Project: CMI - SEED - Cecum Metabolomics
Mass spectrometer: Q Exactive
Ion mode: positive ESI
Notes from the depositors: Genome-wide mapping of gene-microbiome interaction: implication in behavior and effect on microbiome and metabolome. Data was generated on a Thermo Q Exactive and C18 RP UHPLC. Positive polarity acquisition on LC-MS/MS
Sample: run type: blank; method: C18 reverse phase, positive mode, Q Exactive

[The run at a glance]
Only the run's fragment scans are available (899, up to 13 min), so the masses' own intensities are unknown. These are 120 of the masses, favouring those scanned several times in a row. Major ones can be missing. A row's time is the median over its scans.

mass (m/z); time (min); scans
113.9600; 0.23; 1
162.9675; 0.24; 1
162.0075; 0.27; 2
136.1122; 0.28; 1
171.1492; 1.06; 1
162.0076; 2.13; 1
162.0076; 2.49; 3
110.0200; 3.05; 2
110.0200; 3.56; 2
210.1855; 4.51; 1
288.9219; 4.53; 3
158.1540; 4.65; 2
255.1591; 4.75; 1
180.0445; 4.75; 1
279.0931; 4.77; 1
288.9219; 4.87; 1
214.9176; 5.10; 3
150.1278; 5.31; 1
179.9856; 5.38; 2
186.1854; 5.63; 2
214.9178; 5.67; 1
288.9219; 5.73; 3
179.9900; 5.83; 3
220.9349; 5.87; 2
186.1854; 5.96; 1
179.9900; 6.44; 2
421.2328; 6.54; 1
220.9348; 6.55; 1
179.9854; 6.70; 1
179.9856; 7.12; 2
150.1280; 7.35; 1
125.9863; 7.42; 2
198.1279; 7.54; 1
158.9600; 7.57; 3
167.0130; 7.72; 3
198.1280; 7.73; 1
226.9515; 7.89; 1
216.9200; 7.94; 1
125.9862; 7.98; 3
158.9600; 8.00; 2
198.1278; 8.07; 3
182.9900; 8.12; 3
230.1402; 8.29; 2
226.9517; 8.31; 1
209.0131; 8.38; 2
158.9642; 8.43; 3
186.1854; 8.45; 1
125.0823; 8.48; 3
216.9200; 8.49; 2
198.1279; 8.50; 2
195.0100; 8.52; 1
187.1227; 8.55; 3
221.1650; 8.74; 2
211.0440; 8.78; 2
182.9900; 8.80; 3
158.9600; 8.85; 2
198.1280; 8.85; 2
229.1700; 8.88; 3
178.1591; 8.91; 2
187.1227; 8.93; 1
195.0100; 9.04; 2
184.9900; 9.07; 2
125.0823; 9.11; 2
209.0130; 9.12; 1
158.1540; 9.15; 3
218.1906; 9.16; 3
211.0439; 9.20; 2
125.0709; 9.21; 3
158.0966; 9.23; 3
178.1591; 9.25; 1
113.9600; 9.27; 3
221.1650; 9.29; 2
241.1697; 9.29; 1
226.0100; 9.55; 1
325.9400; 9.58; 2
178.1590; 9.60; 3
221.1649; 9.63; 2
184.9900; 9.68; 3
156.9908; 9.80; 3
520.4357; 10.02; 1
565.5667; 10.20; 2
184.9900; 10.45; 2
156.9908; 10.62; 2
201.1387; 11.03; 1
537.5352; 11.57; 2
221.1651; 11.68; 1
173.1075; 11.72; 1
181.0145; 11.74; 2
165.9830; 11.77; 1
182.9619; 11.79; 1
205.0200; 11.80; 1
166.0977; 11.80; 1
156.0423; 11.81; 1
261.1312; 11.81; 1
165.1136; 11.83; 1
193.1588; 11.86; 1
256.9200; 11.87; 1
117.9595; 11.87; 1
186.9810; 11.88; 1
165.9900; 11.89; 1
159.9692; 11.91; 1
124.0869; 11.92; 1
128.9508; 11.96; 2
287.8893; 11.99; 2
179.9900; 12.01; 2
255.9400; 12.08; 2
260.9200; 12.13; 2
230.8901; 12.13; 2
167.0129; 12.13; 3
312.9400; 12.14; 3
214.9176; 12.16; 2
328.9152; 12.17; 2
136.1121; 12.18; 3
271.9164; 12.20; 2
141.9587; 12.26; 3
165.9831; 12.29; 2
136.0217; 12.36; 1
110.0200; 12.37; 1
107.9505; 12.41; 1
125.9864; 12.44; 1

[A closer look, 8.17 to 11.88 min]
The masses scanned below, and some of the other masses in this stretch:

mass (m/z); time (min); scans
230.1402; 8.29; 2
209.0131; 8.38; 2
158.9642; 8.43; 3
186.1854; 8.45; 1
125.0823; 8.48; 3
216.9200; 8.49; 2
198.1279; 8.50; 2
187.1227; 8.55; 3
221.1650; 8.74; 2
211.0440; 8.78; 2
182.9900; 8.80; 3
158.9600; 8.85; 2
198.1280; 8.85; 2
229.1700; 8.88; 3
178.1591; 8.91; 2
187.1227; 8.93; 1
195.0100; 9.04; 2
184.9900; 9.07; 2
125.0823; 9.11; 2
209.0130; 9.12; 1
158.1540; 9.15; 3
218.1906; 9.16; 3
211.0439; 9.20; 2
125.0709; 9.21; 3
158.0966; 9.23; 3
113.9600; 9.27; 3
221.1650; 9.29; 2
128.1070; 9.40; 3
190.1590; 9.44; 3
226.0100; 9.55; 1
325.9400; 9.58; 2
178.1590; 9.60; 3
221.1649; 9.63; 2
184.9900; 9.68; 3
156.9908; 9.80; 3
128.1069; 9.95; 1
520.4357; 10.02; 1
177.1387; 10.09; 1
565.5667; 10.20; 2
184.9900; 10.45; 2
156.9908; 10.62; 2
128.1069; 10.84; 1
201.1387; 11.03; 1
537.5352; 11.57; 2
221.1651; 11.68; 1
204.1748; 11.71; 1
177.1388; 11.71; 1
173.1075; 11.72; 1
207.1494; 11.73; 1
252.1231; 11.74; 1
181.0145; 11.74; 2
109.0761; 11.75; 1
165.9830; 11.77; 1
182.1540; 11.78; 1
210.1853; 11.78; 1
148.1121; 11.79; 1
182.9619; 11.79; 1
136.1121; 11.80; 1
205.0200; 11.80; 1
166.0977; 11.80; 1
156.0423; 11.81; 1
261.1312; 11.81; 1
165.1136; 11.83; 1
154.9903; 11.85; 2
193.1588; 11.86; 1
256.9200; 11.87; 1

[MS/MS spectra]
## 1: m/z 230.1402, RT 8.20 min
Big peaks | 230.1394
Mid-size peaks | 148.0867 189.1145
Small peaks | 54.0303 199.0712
Ion formula probably C12H16N5+. This ion alone may not settle the call.
Peaks:
148.0867 C8H10N3+
230.1394 C12H16N5+ precursor

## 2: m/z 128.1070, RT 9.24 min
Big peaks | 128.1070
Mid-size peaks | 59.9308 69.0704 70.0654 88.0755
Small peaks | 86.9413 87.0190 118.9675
Ion formula C7H14NO+; adduct and structure open.
Candidates for C7H13NO [M+H]+, with the chance of each:
1-acetylpiperidine, CC(=O)N1CCCCC1 0.13
other 0.87
Peaks:
69.0704 C5H9+
70.0654 C4H8N+
88.0755 C4H10NO+
128.1070 C7H14NO+ precursor

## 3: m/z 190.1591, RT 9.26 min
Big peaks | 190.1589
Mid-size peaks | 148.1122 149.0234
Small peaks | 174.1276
Ion formula C13H20N+; adduct and structure open.
Candidates for C13H19N [M+H]+, with the chance of each:
3,3-dimethyl-6-propan-2-yl-1,2-dihydroindole, CC(C)c1ccc2c(c1)NCC2(C)C 0.04
2-methyl-8-propan-2-yl-1,2,3,4-tetrahydroquinoline, CC1CCc2cccc(C(C)C)c2N1 0.04
3,3-dimethyl-7-propan-2-yl-1,2-dihydroindole, CC(C)c1cccc2c1NCC2(C)C 0.04
other 0.88
Peaks:
148.1122 C10H14N+
174.1276 C12H16N+
190.1589 C13H20N+ precursor

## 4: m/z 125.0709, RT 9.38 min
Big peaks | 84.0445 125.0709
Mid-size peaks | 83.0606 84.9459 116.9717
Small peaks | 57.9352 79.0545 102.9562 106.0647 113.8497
Ion formula C6H9N2O+; adduct and structure open.
Peaks:
83.0606 C4H7N2+
84.0445 C4H6NO+
125.0709 C6H9N2O+ precursor

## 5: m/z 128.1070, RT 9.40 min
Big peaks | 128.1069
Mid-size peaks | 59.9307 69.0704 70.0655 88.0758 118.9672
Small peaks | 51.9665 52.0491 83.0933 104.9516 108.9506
Ion formula C7H14NO+; adduct and structure open.
Candidates for C7H13NO [M+H]+, with the chance of each:
1-acetylpiperidine, CC(=O)N1CCCCC1 0.13
other 0.87
Peaks:
69.0704 C5H9+
70.0655 C4H8N+
88.0758 C4H10NO+
128.1069 C7H14NO+ precursor

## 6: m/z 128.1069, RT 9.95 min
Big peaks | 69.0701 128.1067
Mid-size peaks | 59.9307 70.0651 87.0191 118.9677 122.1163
Ion formula C7H14NO+; adduct and structure open.
Candidates for C7H13NO [M+H]+, with the chance of each:
1-acetylpiperidine, CC(=O)N1CCCCC1 0.13
other 0.87
Peaks:
69.0701 C5H9+
70.0651 C4H8N+
128.1067 C7H14NO+ precursor

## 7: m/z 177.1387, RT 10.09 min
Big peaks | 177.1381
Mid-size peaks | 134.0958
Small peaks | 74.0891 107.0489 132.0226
Ion C11H17N2+, likely [M+H]+ of C11H16N2; structure open.
Candidates for C11H16N2 [M+H]+, with the chance of each:
1-(3-Methylphenyl)piperazine, Cc1cccc(N2CCNCC2)c1 0.18
Ortho-Methylphenylpiperazine, Cc1ccccc1N1CCNCC1 0.04
other 0.78
Peaks:
134.0958 C9H12N+
177.1381 C11H17N2+ precursor

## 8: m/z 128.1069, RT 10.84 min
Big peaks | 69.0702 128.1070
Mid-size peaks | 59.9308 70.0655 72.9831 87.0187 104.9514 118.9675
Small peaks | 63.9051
Ion formula C7H14NO+; adduct and structure open.

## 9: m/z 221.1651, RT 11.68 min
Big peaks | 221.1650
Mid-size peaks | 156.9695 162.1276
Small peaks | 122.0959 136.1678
Ion C13H21N2O+, likely [M+H]+ of C13H20N2O; structure open.
Peaks:
122.0959 C8H12N+
162.1276 C11H16N+
221.1650 C13H21N2O+ precursor

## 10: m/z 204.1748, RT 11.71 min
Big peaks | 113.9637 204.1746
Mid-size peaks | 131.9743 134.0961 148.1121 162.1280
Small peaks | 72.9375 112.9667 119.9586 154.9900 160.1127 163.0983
Ion formula probably C14H22N+. This scan alone may not settle the call.

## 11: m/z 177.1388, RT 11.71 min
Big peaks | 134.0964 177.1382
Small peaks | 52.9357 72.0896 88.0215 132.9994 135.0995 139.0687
Ion C11H17N2+, likely [M+H]+ of C11H16N2; structure open.
Candidates for C11H16N2 [M+H]+, with the chance of each:
1-(3-Methylphenyl)piperazine, Cc1cccc(N2CCNCC2)c1 0.20
1-(4-methylphenyl)piperazine, Cc1ccc(N2CCNCC2)cc1 0.05
Ortho-Methylphenylpiperazine, Cc1ccccc1N1CCNCC1 0.03
1-methyl-3-phenylpiperazine, CN1CCNC(c2ccccc2)C1 0.03
other 0.69
Peaks:
134.0964 C9H12N+
177.1382 C11H17N2+ precursor

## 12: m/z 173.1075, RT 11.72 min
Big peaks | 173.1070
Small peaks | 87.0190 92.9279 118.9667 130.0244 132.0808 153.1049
Ion formula probably C11H13N2+. This scan alone may not settle the call.

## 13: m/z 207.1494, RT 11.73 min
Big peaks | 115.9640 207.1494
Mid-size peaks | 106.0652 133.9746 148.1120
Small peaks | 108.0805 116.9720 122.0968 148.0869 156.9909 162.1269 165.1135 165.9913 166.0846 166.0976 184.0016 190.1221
Ion formula probably C12H19N2O+. This scan alone may not settle the call.

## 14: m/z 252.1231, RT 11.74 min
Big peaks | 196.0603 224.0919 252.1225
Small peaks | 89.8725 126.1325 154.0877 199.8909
Ion formula probably C13H18NO4+.
Candidates for C13H17NO4 [M+H]+, with the chance of each:
CCOC(=O)c1cc(C(=O)OCC)c(C)nc1C 0.43
diethyl 2-ethylpyridine-3,5-dicarboxylate, CCOC(=O)c1cnc(CC)c(C(=O)OCC)c1 0.04
other 0.53
Peaks:
196.0603 C9H10NO4+
224.0919 C11H14NO4+
252.1225 C13H18NO4+ precursor

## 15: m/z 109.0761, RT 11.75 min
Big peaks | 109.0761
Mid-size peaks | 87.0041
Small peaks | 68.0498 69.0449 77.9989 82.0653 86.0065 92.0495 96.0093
Ion formula C6H9N2+; adduct and structure open.

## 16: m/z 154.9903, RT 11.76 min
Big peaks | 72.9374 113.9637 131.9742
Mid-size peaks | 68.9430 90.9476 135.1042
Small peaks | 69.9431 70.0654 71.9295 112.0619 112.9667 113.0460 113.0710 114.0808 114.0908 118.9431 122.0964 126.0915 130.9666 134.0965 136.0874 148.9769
Likely inorganic or metal-containing ion.

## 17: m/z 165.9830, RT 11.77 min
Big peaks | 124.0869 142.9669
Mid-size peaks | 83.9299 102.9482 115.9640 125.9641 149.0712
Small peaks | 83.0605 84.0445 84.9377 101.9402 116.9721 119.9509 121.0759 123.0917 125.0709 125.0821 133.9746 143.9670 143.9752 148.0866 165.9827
Likely inorganic or metal-containing ion. This scan alone may not settle the call.

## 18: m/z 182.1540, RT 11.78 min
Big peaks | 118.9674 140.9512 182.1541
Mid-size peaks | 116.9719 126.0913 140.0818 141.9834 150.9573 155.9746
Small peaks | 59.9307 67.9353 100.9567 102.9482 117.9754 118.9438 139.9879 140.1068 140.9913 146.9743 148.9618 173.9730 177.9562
Likely inorganic or metal-containing ion. This scan alone may not settle the call.

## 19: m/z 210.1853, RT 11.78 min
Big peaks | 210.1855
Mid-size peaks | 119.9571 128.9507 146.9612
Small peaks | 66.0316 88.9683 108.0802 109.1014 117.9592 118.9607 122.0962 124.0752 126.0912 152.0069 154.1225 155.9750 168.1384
Ion formula probably C13H24NO+.

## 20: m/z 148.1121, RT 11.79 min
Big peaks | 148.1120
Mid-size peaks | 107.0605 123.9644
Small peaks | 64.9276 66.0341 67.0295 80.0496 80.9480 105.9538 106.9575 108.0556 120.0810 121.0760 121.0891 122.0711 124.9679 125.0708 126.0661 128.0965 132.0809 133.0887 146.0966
Ion formula probably C10H14N+.

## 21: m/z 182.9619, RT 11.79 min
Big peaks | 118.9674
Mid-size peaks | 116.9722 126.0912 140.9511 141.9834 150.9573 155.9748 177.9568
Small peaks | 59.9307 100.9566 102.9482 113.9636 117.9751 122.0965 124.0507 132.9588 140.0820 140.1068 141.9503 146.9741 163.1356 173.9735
Likely inorganic or metal-containing ion.

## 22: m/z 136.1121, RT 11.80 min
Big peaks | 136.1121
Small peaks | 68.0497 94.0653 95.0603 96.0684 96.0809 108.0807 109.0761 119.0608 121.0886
Ion formula C9H14N+; adduct and structure open.

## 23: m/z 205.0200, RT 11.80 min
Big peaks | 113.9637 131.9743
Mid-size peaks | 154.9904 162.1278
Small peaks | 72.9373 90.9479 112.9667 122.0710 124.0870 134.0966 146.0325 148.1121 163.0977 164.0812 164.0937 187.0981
Likely inorganic or metal-containing ion.

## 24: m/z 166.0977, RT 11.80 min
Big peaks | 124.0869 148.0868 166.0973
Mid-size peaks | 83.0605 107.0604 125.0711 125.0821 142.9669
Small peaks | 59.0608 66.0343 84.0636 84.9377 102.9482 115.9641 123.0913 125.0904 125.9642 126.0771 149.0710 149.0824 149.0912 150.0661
Ion C8H12N3O+, likely [M+H]+ of C8H11N3O; structure open.
Candidates for C8H11N3O [M+H]+, with the chance of each:
N-(2,5-dimethylpyrimidin-4-yl)acetamide, CC(=O)Nc1nc(C)ncc1C (in silico) 0.09
CC(=O)Nc1cnc(C)nc1C (in silico) 0.04
CC(=O)Nc1nc(C)cnc1C (in silico) 0.04
other 0.83
Peaks:
83.0605 C4H7N2+
107.0604 C6H7N2+
124.0869 C6H10N3+
125.0711 C6H9N2O+
148.0868 C8H10N3+
149.0710 C8H9N2O+
166.0973 C8H12N3O+ precursor

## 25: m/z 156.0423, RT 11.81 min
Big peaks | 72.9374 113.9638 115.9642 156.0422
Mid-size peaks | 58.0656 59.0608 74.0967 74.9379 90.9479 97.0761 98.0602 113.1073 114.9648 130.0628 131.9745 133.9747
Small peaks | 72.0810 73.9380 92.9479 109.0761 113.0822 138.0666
Likely inorganic or metal-containing ion.

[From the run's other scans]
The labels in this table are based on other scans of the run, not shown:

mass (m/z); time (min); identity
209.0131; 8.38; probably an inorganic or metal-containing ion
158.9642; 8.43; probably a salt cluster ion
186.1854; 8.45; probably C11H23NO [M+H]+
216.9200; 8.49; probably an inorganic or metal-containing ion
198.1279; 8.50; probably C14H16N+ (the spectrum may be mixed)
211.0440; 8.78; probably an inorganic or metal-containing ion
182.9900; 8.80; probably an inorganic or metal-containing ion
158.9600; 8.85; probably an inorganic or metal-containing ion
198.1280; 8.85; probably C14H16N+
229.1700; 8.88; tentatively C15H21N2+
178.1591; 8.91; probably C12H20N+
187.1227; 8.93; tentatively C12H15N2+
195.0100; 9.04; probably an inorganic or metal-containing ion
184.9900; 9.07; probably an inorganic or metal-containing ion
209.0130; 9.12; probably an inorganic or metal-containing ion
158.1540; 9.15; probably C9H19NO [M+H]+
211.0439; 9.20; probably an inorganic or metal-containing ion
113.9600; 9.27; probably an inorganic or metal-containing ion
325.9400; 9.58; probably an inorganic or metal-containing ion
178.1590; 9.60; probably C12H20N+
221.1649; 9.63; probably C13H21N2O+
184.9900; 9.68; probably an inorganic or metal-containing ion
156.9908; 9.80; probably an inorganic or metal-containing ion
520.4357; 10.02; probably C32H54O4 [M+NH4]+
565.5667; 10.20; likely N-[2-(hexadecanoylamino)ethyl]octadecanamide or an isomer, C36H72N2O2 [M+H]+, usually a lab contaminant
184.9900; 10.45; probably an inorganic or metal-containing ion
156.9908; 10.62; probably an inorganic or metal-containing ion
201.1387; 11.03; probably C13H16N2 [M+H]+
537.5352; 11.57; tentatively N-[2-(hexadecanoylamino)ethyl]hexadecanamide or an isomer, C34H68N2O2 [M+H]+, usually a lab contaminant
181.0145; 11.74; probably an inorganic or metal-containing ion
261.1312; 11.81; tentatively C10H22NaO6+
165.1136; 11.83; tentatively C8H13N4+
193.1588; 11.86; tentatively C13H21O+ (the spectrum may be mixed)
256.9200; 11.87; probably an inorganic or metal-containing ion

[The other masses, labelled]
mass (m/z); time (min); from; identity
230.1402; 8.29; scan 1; tentatively C12H16N5+
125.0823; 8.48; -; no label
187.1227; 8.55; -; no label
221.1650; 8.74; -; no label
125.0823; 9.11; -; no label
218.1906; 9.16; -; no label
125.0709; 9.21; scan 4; C6H9N2O+
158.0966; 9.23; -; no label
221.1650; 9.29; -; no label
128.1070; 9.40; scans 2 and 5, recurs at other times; C7H14NO+ (perhaps background, or a peak's tail)
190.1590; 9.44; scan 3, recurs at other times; C13H20N+ (perhaps background, or a peak's tail)
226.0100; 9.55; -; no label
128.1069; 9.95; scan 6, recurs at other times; C7H14NO+ (perhaps background, or a peak's tail)
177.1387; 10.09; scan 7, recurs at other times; probably C11H16N2 [M+H]+ (perhaps background, or a peak's tail)
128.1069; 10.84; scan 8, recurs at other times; probably C7H14NO+ (perhaps background, or a peak's tail)
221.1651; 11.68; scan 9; probably C13H20N2O [M+H]+
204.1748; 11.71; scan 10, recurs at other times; tentatively C14H22N+ (perhaps background, or a peak's tail)
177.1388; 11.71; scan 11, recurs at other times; probably C11H16N2 [M+H]+ (perhaps background, or a peak's tail)
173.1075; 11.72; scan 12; tentatively C11H13N2+
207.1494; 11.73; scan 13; tentatively C12H19N2O+
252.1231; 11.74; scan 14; tentatively C13H18NO4+
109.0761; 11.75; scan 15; probably C6H9N2+
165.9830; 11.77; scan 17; probably an inorganic or metal-containing ion
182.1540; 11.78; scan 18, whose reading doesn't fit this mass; no label
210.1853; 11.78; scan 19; tentatively C13H24NO+
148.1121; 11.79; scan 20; tentatively C10H14N+
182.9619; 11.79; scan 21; probably an inorganic or metal-containing ion
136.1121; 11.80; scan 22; probably C9H14N+
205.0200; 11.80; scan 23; probably an inorganic or metal-containing ion
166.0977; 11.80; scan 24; probably C8H11N3O [M+H]+
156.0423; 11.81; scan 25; probably an inorganic or metal-containing ion
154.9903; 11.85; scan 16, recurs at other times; probably an inorganic or metal-containing ion (perhaps background, or a peak's tail)